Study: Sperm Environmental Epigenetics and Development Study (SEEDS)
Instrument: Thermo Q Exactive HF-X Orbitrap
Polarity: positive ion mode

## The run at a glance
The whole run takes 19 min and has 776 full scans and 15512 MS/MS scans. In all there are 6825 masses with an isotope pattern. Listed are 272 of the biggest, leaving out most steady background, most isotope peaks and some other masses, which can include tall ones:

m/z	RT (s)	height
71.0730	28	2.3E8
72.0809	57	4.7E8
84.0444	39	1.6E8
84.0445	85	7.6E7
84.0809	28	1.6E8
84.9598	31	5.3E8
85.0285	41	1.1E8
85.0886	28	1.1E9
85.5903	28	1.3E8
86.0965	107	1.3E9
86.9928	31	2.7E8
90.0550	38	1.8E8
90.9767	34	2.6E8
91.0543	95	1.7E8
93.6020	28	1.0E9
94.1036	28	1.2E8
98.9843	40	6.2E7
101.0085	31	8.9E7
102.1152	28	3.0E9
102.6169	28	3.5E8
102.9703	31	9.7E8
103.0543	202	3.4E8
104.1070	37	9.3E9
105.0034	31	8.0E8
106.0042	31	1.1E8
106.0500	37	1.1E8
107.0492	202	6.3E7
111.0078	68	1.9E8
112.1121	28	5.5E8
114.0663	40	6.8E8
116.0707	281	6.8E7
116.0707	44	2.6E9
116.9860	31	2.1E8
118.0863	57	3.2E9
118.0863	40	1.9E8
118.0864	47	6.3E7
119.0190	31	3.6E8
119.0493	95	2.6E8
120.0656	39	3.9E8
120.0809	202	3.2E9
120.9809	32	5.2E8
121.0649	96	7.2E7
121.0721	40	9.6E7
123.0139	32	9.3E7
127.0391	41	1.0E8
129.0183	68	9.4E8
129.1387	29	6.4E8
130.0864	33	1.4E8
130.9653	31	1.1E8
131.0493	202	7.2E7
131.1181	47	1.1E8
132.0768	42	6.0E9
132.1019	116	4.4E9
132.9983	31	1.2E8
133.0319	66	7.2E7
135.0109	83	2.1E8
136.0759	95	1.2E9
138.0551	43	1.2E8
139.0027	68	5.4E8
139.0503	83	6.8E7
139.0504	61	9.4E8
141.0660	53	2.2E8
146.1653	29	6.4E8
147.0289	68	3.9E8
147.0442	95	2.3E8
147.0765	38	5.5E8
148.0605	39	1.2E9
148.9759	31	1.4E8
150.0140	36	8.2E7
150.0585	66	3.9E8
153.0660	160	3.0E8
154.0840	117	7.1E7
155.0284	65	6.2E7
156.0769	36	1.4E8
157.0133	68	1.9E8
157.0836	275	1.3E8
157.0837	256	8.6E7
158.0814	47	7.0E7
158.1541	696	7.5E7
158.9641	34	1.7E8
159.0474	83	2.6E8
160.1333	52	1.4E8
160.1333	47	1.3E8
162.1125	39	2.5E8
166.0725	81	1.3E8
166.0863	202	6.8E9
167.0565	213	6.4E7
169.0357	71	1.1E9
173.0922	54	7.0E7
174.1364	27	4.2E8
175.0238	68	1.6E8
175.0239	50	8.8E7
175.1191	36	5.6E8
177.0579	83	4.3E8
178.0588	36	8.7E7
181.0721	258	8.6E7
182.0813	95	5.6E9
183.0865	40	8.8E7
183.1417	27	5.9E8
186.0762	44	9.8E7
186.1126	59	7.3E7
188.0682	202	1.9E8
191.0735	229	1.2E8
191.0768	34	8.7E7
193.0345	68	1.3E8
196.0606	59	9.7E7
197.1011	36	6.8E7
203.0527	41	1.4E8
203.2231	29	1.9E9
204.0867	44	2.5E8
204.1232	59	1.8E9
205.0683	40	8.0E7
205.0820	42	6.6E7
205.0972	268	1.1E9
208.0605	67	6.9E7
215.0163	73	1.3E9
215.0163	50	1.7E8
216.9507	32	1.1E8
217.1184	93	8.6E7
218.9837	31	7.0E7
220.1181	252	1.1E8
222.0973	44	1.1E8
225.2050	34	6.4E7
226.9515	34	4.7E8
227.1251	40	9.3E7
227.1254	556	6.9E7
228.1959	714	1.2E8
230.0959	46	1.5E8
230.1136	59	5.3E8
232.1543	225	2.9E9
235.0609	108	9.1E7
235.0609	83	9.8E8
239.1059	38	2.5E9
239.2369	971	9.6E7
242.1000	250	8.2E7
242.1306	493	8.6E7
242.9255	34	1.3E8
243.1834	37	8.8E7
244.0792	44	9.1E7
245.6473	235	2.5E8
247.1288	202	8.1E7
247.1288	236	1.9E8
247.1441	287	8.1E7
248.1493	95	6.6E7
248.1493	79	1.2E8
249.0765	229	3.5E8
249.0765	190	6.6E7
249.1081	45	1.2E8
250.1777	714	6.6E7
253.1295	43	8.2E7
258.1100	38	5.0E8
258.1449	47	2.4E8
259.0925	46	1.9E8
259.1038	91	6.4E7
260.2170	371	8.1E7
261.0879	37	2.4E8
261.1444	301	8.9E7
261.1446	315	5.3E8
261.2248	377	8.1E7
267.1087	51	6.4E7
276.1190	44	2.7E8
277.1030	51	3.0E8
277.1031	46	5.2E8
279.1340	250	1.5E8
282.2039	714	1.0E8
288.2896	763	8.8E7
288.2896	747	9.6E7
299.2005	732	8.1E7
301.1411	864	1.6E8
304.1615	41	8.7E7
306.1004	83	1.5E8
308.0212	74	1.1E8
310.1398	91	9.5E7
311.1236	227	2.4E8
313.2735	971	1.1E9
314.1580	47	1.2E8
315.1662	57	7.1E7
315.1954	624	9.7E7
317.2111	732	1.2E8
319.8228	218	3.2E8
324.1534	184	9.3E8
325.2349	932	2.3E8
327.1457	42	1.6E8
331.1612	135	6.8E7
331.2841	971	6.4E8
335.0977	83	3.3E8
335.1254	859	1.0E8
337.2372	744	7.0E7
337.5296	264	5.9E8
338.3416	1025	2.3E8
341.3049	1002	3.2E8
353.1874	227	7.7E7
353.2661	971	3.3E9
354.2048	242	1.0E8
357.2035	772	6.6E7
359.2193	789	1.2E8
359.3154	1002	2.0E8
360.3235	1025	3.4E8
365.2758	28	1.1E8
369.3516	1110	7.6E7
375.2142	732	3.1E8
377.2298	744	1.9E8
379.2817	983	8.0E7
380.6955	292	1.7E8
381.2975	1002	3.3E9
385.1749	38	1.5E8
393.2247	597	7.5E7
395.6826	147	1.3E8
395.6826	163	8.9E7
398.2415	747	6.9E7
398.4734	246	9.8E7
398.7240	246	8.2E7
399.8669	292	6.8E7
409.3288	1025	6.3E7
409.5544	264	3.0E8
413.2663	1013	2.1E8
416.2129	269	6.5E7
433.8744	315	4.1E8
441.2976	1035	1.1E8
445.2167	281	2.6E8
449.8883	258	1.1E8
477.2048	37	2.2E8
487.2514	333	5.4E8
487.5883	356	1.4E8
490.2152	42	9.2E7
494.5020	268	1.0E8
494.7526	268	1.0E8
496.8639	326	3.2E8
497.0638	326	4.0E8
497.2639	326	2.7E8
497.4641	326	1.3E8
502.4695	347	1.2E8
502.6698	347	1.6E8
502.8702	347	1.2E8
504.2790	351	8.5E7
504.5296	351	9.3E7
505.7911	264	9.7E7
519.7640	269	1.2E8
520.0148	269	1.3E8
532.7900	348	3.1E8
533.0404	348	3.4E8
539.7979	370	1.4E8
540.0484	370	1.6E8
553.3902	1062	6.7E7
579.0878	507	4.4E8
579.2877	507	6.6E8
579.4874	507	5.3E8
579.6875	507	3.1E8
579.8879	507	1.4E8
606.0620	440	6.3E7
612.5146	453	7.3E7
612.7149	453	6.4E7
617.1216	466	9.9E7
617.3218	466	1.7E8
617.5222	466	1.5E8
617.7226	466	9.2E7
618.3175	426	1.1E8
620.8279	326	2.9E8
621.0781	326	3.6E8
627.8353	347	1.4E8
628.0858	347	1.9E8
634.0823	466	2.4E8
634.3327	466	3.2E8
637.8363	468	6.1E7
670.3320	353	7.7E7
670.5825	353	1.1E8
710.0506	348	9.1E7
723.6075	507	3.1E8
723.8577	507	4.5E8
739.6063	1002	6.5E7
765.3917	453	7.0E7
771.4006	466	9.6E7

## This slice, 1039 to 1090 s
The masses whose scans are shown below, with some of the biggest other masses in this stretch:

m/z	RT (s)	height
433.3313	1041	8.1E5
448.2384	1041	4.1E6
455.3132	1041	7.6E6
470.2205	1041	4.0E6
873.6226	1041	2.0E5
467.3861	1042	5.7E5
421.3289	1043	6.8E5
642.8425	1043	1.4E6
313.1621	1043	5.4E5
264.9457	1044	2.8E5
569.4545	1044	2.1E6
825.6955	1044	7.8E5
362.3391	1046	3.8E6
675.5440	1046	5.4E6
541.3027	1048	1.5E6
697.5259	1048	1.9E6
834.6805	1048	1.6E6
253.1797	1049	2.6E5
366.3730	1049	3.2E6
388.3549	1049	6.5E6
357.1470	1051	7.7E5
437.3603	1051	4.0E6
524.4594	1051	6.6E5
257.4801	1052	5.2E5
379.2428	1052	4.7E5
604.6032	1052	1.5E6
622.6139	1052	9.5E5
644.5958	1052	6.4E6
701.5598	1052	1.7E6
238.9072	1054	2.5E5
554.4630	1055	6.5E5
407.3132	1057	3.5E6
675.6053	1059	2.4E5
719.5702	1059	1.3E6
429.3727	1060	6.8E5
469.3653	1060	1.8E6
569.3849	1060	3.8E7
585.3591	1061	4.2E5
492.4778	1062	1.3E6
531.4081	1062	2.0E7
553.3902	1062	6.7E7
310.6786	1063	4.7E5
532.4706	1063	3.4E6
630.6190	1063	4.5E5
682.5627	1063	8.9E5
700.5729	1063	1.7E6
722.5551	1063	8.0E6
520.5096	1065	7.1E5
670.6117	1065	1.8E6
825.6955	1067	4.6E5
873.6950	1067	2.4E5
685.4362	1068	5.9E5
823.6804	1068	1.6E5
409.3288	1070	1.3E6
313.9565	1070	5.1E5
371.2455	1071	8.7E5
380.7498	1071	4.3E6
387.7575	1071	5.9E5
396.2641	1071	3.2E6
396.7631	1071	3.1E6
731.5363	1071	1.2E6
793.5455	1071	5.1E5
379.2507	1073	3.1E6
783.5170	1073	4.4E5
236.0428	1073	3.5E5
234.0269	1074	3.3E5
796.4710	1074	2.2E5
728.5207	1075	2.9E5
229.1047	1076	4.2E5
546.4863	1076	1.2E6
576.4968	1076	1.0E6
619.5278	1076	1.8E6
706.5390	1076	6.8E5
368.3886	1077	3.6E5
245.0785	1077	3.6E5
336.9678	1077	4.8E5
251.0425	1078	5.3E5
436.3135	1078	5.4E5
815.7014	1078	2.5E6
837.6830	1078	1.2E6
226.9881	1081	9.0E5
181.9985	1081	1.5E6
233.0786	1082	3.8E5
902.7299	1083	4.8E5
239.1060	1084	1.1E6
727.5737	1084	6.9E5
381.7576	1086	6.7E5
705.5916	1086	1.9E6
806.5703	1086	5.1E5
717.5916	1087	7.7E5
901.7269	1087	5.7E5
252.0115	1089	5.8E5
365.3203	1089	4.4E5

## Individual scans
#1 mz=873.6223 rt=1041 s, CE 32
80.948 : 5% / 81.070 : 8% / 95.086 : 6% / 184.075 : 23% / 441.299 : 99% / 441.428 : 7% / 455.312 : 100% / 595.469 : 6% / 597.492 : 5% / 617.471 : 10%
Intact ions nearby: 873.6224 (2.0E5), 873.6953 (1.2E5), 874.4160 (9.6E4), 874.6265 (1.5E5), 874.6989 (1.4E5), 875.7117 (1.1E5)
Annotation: By mass alone: 95.086 C7H11+, 81.070 C6H9+.

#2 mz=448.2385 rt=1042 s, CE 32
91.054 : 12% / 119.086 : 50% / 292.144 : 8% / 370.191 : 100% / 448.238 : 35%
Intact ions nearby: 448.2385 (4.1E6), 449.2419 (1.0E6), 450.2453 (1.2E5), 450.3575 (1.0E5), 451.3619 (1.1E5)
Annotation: [M+H]+ of 2-(2H-Benzotriazol-2-yl)-4,6-bis(1-methyl-1-phenylethyl)phenol (C30H29N3O); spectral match. CC(C)(c1ccccc1)c1cc(-n2nc3ccccc3n2)c(O)c(C(C)(C)c2ccccc2)c1.
Peak formulas, by exact mass:
- 448.238: precursor
- 370.191: C24H24N3O+ loss of C6H6
- 292.144: C18H18N3O+ loss of C12H12
- 119.086: C9H11+ (piece *C(C)(C)c1ccccc1)
- 91.054: C7H7+

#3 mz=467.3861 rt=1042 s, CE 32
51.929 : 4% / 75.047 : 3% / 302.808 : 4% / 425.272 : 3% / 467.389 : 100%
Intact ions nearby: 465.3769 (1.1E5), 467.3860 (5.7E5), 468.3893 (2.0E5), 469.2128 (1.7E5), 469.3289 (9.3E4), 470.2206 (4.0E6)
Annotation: Best ion formula, uncertain: C30H52NaO2+.

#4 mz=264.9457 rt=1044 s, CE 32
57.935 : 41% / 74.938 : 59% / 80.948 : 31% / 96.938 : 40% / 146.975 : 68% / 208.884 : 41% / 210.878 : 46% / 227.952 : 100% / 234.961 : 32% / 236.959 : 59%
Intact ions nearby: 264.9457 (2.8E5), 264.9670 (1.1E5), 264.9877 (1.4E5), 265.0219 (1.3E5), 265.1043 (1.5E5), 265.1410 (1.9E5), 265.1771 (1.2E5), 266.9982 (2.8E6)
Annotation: Reads as inorganic or metal-containing ion. Confidence 0.80. The spectrum may be mixed.

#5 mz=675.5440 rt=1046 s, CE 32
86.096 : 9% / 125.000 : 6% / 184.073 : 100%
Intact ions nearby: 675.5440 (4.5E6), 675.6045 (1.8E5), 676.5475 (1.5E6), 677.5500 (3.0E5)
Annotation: SM 32:1;O2, C37H75N2O6P, [M+H]+; sphingomyelin by its class-specific fragments.
Peak formulas, by exact mass:
- 184.073: C5H15NO4P+
- 125.000: C2H6O4P+
- 86.096: C5H12N+

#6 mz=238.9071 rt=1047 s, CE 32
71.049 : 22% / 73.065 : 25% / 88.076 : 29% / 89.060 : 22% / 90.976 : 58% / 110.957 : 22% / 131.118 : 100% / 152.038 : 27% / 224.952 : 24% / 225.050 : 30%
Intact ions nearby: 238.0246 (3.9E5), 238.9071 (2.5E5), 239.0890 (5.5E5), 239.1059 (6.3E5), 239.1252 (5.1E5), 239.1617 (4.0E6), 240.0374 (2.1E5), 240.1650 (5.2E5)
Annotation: Not annotated. The spectrum may be mixed.

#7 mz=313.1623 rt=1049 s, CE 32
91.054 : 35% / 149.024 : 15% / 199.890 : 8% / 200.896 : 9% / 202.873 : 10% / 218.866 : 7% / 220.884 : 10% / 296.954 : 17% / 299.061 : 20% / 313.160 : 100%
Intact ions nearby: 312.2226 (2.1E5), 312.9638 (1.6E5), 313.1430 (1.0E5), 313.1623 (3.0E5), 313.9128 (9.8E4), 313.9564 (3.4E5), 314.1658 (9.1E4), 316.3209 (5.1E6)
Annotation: By mass alone: 91.054 C7H7+. Commonly read as 91.054 (benzyl or tropylium), though other structures fit. The spectrum may be mixed.

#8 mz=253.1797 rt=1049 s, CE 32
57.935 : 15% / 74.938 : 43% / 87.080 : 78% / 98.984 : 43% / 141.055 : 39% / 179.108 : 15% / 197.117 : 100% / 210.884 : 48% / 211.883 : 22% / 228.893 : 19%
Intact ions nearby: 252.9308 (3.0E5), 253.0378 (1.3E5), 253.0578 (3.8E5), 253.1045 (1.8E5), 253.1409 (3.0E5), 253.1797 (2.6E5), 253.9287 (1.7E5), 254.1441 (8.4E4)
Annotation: C15H25O3+; most likely C15H24O3 as [M+H]+. No structure assigned. The spectrum may be mixed.

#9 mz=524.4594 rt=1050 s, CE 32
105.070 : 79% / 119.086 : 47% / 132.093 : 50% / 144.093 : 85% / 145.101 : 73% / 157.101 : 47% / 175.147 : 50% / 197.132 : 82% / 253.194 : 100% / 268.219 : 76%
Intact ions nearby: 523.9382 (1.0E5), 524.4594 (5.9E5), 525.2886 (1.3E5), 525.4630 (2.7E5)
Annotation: By mass alone: 157.101 C12H13+, 145.101 C11H13+, 119.086 C9H11+, 105.070 C8H9+.

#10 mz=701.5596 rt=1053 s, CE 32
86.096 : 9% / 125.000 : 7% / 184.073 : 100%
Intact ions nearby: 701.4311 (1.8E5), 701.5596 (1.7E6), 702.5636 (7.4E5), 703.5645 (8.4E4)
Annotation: SM 34:2;O2, C39H77N2O6P, [M+H]+; sphingomyelin by its class-specific fragments.
Peak formulas, by exact mass:
- 184.073: C5H15NO4P+
- 125.000: C2H6O4P+
- 86.096: C5H12N+

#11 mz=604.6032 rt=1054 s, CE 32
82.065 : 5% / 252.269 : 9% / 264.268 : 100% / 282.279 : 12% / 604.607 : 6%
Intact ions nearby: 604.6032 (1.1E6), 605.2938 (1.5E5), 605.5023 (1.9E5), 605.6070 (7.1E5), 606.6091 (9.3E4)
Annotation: The fragments point to ceramide: Cer 18:1;O2/22:0, C40H79NO3, [M+H-H2O]+.
Peak formulas, by exact mass:
- 604.607: precursor
- 282.279: C18H36NO+
- 264.268: C18H34N+
- 252.269: C17H34N+
- 82.065: C5H8N+

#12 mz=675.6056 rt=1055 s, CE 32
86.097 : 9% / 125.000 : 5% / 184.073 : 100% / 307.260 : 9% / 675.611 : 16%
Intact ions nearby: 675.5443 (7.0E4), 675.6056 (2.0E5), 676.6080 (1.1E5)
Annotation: By mass alone: 86.097 C5H12N+. Candidate ion formulas, none certain: C40H84O5P+, score 0.15.

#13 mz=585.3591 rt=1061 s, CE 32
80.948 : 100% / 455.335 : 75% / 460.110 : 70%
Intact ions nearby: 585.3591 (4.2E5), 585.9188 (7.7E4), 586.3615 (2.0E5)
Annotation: Ion formula C30H58KO6S+; adduct and structure open. This ion alone may not settle the call.

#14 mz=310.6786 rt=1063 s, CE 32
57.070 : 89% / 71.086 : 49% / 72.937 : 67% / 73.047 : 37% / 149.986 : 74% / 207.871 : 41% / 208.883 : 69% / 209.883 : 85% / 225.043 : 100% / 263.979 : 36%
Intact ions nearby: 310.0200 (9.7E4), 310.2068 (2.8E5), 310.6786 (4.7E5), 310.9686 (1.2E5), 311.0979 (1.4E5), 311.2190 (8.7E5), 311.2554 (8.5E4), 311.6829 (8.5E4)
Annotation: Reads as inorganic or metal-containing ion. Confidence 0.65. The spectrum may be mixed.

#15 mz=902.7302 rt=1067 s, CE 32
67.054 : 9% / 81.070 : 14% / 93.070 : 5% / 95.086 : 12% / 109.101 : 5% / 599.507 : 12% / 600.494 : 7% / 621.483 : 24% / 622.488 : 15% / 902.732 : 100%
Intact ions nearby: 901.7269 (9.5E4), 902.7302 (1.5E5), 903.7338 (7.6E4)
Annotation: Ion formula C57H98NaO6+; adduct and structure open. Confidence 0.95. Likely class: Glycerolipids. What was isolated is the M+1 isotope of that ion.

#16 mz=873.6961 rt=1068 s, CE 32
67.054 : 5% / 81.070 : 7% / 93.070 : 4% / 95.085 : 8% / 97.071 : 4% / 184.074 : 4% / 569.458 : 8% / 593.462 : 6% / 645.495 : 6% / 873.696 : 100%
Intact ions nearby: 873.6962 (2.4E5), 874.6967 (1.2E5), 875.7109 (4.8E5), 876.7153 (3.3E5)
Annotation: By mass alone: 95.085 C7H11+, 93.070 C7H9+, 81.070 C6H9+, 67.054 C5H7+.

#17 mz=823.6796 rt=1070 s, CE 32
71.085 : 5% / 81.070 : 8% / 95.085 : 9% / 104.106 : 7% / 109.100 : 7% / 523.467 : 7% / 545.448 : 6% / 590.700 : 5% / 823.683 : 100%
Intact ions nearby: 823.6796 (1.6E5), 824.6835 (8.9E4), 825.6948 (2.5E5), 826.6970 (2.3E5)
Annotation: Best ion formula, uncertain: C51H92NaO6+.
Peak formulas, by exact mass:
- 823.683: precursor
- 95.085: C7H11+
- 81.070: C6H9+
- 71.085: C5H11+

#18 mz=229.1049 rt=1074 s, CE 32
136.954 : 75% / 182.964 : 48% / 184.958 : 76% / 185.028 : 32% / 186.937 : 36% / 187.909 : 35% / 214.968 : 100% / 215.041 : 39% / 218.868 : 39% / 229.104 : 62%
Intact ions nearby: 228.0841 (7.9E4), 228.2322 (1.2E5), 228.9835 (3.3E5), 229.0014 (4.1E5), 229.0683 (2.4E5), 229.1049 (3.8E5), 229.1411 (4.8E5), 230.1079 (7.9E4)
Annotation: Reads as inorganic or metal-containing ion. Confidence 0.80. The spectrum may be mixed.

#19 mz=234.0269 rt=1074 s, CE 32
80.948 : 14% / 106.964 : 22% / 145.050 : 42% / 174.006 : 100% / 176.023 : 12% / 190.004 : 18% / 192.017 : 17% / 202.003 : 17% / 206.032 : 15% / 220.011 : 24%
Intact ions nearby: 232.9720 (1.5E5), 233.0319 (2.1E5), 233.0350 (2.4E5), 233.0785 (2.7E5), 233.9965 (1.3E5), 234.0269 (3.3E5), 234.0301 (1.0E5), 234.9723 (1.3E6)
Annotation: Mass differences fit C2H4O2 to 174.006. By mass alone: 145.050 C6H9O4+. Candidate ion formulas, none certain: C6H9N3O5P+, score 0.09. The spectrum may be mixed.

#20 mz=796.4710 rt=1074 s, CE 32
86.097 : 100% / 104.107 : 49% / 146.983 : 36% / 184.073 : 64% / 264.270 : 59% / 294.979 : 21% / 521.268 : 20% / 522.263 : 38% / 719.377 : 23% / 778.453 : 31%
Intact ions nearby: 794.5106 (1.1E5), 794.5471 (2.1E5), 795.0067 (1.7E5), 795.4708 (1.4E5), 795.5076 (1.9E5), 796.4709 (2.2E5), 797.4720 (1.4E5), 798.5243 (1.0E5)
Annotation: By mass alone: 104.107 C5H14NO+, 86.097 C5H12N+. Commonly read as 104.107 (choline), though other structures fit.

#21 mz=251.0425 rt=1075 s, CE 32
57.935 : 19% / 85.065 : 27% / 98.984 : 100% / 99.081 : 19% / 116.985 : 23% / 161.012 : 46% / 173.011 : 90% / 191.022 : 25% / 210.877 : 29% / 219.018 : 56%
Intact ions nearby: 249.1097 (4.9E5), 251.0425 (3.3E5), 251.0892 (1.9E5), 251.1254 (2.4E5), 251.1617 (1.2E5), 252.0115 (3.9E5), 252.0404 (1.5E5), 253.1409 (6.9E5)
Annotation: Mass differences fit CH4O to 219.018. By mass alone: 99.081 C6H11O+, 85.065 C5H9O+. The spectrum may be mixed.

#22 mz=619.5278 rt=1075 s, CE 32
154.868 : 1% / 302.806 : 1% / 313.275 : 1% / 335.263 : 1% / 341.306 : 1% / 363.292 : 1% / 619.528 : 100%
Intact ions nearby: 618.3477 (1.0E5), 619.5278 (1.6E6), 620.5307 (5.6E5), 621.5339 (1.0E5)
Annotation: Ion formula C37H72NaO5+; adduct and structure open. This ion alone may not settle the call.

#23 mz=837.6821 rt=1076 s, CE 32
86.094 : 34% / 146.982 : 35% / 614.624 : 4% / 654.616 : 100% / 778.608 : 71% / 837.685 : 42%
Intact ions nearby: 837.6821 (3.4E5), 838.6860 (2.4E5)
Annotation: Probably SM 42:1;O2, C47H95N2O6P, as [M+Na]+. Confidence 0.84.
Peak formulas, by exact mass:
- 837.685: precursor
- 778.608: C44H86NNaO6P+ loss of C3H9N
- 654.616: C42H81NNaO2+ loss of C5H14NO4P
- 614.624: C42H80NO+
- 146.982: C2H5NaO4P+

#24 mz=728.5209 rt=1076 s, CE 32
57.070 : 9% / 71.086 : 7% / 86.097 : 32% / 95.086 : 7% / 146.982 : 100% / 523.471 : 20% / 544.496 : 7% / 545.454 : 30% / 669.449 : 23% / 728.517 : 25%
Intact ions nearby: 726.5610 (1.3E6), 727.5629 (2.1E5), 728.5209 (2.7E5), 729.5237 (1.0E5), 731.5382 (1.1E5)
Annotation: C38H76NNaO8P+; most likely C38H76NO8P as [M+Na]+. No structure assigned. Confidence 0.92. Likely class: Glycerophospholipids.
Peak formulas, by exact mass:
- 728.517: precursor
- 669.449: C35H67NaO8P+ loss of C3H9N
- 545.454: C33H62NaO4+ loss of C5H14NO4P
- 146.982: C2H5NaO4P+
- 95.086: C7H11+
- 86.097: C5H12N+
- 71.086: C5H11+
- 57.070: C4H9+

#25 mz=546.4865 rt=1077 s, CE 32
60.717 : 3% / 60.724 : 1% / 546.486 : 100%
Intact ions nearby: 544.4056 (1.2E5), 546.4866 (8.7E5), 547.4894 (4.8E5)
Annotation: Ion formula C33H65NNaO3+; adduct and structure open. This ion alone may not settle the call.

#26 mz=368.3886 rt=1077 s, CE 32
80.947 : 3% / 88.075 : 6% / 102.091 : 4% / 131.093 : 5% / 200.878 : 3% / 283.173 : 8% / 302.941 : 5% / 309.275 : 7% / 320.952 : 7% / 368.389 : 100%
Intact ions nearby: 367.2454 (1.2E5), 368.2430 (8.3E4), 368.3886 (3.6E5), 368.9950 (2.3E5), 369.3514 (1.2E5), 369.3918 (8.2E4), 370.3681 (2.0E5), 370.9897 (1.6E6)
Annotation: Ion formula C24H50NO+; adduct and structure open. A better scan would help confirm this.

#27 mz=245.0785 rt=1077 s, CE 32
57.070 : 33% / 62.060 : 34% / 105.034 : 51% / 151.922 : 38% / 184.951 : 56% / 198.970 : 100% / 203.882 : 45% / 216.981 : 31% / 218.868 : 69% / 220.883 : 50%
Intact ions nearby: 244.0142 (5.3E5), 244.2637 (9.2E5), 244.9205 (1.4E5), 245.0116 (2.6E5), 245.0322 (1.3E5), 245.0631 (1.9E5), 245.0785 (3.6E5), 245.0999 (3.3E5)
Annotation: By mass alone: 62.060 C2H8NO+, 57.070 C4H9+. The spectrum may be mixed.

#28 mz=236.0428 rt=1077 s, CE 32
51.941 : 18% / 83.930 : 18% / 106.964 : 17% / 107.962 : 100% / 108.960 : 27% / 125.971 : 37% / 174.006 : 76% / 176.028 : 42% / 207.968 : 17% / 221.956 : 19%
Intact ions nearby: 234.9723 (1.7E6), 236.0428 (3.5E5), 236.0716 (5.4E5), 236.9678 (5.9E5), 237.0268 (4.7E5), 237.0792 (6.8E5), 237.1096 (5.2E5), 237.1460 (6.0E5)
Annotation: Reads as inorganic or metal-containing ion. Confidence 0.80. The spectrum may be mixed.

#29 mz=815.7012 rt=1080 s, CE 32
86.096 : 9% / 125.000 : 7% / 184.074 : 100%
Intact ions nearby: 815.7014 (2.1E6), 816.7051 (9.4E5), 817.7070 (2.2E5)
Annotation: Comes out with scan 23, and the two masses fit one molecule, C47H95N2O6P, as [M+Na]+ there and [M+H]+ here. Level 3: SM 42:1;O2 | C47H95N2O6P | [M+H]+. Only the total of carbons and double bonds is known.
Peak formulas, by exact mass:
- 184.074: C5H15NO4P+
- 125.000: C2H6O4P+
- 86.096: C5H12N+

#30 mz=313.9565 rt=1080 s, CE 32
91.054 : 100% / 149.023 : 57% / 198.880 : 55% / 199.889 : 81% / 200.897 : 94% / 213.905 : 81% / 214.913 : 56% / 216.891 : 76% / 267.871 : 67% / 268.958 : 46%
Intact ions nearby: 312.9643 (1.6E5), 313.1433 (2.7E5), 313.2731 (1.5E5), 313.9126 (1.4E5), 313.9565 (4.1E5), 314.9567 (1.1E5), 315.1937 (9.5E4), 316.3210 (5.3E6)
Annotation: Reads as inorganic or metal-containing ion. Confidence 0.80.

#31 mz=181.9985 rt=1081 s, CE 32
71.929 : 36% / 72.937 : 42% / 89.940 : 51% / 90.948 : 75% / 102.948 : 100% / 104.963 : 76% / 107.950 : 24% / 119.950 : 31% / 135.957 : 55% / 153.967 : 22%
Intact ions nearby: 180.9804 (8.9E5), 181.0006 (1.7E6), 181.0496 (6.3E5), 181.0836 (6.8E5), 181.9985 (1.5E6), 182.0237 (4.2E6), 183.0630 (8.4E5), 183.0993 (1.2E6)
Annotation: Reads as inorganic or metal-containing ion. Confidence 0.80. The spectrum may be mixed.

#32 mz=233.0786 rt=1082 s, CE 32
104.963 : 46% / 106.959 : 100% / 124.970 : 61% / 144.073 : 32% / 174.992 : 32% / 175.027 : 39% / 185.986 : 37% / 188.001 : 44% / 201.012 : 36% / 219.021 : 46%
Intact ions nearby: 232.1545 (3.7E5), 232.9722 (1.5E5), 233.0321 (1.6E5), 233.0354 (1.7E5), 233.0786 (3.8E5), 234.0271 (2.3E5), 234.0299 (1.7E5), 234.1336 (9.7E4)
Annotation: Unknown. The spectrum may be mixed.

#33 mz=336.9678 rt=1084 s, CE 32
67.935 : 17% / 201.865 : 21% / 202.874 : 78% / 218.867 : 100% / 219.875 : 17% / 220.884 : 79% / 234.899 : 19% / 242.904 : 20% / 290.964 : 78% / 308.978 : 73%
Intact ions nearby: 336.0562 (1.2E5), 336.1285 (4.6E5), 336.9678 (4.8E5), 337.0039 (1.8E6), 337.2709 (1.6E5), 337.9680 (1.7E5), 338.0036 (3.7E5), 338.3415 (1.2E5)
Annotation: Reads as inorganic or metal-containing ion. Confidence 0.80. The spectrum may be mixed.

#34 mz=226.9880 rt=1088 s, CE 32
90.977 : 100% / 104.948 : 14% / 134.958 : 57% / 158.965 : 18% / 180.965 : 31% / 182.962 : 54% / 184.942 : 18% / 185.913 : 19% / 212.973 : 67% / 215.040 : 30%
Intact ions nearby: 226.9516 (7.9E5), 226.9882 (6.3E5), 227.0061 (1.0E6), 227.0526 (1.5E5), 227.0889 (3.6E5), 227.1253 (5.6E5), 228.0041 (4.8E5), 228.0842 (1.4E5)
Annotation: Reads as inorganic or metal-containing ion. Confidence 0.80. The spectrum may be mixed.

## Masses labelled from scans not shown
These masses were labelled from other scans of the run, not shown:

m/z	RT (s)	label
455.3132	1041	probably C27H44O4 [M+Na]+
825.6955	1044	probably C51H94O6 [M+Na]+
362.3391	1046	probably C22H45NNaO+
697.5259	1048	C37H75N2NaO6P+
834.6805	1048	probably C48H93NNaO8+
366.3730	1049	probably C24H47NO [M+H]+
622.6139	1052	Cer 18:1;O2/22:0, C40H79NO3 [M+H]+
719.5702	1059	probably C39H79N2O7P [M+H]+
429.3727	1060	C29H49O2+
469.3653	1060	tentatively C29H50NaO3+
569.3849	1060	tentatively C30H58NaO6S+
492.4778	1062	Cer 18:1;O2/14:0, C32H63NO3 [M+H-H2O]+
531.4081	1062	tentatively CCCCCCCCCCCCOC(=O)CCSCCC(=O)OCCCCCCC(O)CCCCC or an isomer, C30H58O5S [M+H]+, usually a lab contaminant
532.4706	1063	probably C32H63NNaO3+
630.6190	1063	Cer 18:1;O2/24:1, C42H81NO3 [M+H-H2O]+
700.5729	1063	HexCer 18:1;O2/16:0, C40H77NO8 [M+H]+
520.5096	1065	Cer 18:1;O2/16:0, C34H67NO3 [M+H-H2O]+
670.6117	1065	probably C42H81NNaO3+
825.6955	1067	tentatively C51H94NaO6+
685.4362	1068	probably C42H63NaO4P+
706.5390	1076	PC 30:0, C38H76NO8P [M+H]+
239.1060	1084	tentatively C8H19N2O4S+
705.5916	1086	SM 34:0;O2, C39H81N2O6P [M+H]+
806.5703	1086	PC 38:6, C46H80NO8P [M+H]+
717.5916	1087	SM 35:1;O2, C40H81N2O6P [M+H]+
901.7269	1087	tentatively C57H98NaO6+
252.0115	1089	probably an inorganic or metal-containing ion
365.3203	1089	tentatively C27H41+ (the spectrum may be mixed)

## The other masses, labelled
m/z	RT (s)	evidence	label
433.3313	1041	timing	probably [M+H]+ of the molecule that gives 455.3132 (C27H44O4)
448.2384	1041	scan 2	putatively 2-(2H-Benzotriazol-2-yl)-4,6-bis(1-methyl-1-phenylethyl)phenol, C30H29N3O [M+H]+, usually a lab contaminant
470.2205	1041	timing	probably [M+Na]+ of the molecule that gives 448.2384 (C30H29N3O), usually a lab contaminant
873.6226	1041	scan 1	unknown
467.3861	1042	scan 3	tentatively C30H52NaO2+
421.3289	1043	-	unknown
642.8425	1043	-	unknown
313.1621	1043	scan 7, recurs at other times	unknown (perhaps background, or a peak's tail)
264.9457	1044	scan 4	probably an inorganic or metal-containing ion
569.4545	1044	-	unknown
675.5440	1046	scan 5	SM 32:1;O2, C37H75N2O6P [M+H]+
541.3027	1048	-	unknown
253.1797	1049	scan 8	probably C15H24O3 [M+H]+ (the spectrum may be mixed)
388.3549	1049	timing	probably [M+Na]+ of the molecule that gives 366.3730 (C24H47NO)
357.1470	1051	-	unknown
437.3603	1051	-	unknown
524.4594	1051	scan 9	unknown
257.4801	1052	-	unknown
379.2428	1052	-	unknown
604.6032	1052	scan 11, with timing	probably [M+H-H2O]+ of the molecule that gives 622.6139 (Cer 18:1;O2/22:0)
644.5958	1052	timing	probably [M+Na]+ of the molecule that gives 622.6139 (Cer 18:1;O2/22:0)
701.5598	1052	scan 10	SM 34:2;O2, C39H77N2O6P [M+H]+
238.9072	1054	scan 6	unknown
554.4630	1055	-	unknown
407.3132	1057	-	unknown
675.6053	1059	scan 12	unknown
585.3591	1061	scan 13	probably C30H58KO6S+
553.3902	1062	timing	probably [M+Na]+ of the molecule that gives 531.4081 (tentatively CCCCCCCCCCCCOC(=O)CCSCCC(=O)OCCCCCCC(O)CCCCC or an isomer), usually a lab contaminant
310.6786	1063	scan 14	probably an inorganic or metal-containing ion
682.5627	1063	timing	probably [M+H-H2O]+ of the molecule that gives 700.5729 (HexCer 18:1;O2/16:0)
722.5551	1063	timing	probably [M+Na]+ of the molecule that gives 700.5729 (HexCer 18:1;O2/16:0)
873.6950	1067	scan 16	unknown
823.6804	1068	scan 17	tentatively C51H92NaO6+
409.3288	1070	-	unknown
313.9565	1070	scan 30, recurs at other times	probably an inorganic or metal-containing ion (perhaps background, or a peak's tail)
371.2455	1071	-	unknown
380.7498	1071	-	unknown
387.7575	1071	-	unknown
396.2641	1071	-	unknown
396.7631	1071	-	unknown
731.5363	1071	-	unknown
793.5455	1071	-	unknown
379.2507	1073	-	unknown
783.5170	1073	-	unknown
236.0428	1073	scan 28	probably an inorganic or metal-containing ion
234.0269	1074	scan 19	unknown
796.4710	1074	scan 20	unknown
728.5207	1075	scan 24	probably C38H76NO8P [M+Na]+
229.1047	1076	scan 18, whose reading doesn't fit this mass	unknown
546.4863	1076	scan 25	probably C33H65NNaO3+
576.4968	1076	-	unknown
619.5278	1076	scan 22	probably C37H72NaO5+
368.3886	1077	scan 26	probably C24H50NO+
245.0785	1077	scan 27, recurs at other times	unknown (perhaps background, or a peak's tail)
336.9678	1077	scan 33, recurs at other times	probably an inorganic or metal-containing ion (perhaps background, or a peak's tail)
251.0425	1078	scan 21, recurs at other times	unknown (perhaps background, or a peak's tail)
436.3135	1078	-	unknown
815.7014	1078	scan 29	SM 42:1;O2, C47H95N2O6P [M+H]+
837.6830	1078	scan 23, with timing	probably [M+Na]+ of the molecule that gives 815.7014 (SM 42:1;O2)
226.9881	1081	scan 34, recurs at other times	probably an inorganic or metal-containing ion (perhaps background, or a peak's tail)
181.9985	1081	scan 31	probably an inorganic or metal-containing ion
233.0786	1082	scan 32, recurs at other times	unknown (perhaps background, or a peak's tail)
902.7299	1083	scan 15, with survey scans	probably an isotope peak of 901.7269
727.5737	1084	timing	probably [M+Na]+ of the molecule that gives 705.5916 (SM 34:0;O2)
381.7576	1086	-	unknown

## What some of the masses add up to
- At 1041 s, 2 masses probably come from one molecule, putatively 2-(2H-Benzotriazol-2-yl)-4,6-bis(1-methyl-1-phenylethyl)phenol (C30H29N3O), usually a lab contaminant: 448.2384 [M+H]+ and 470.2205 [M+Na]+.
- At 1041 s, 2 masses probably come from one molecule, C27H44O4: 455.3132 [M+Na]+ and 433.3313 [M+H]+.
- At 1049 s, 2 masses probably come from one molecule, C24H47NO: 366.3730 [M+H]+ and 388.3549 [M+Na]+.
- At 1052 s, 3 masses probably come from one molecule, Cer 18:1;O2/22:0 (C40H79NO3): 622.6139 [M+H]+, 644.5958 [M+Na]+ and 604.6032 [M+H-H2O]+.
- At 1062 s, 2 masses probably come from one molecule, tentatively CCCCCCCCCCCCOC(=O)CCSCCC(=O)OCCCCCCC(O)CCCCC or an isomer (C30H58O5S), usually a lab contaminant: 531.4081 [M+H]+ and 553.3902 [M+Na]+.
- At 1063 s, 3 masses probably come from one molecule, HexCer 18:1;O2/16:0 (C40H77NO8): 700.5729 [M+H]+, 722.5551 [M+Na]+ and 682.5627 [M+H-H2O]+.
- At 1078 s, 2 masses probably come from one molecule, SM 42:1;O2 (C47H95N2O6P): 815.7014 [M+H]+ and 837.6830 [M+Na]+.
- At 1086 s, 2 masses probably come from one molecule, SM 34:0;O2 (C39H81N2O6P): 705.5916 [M+H]+ and 727.5737 [M+Na]+.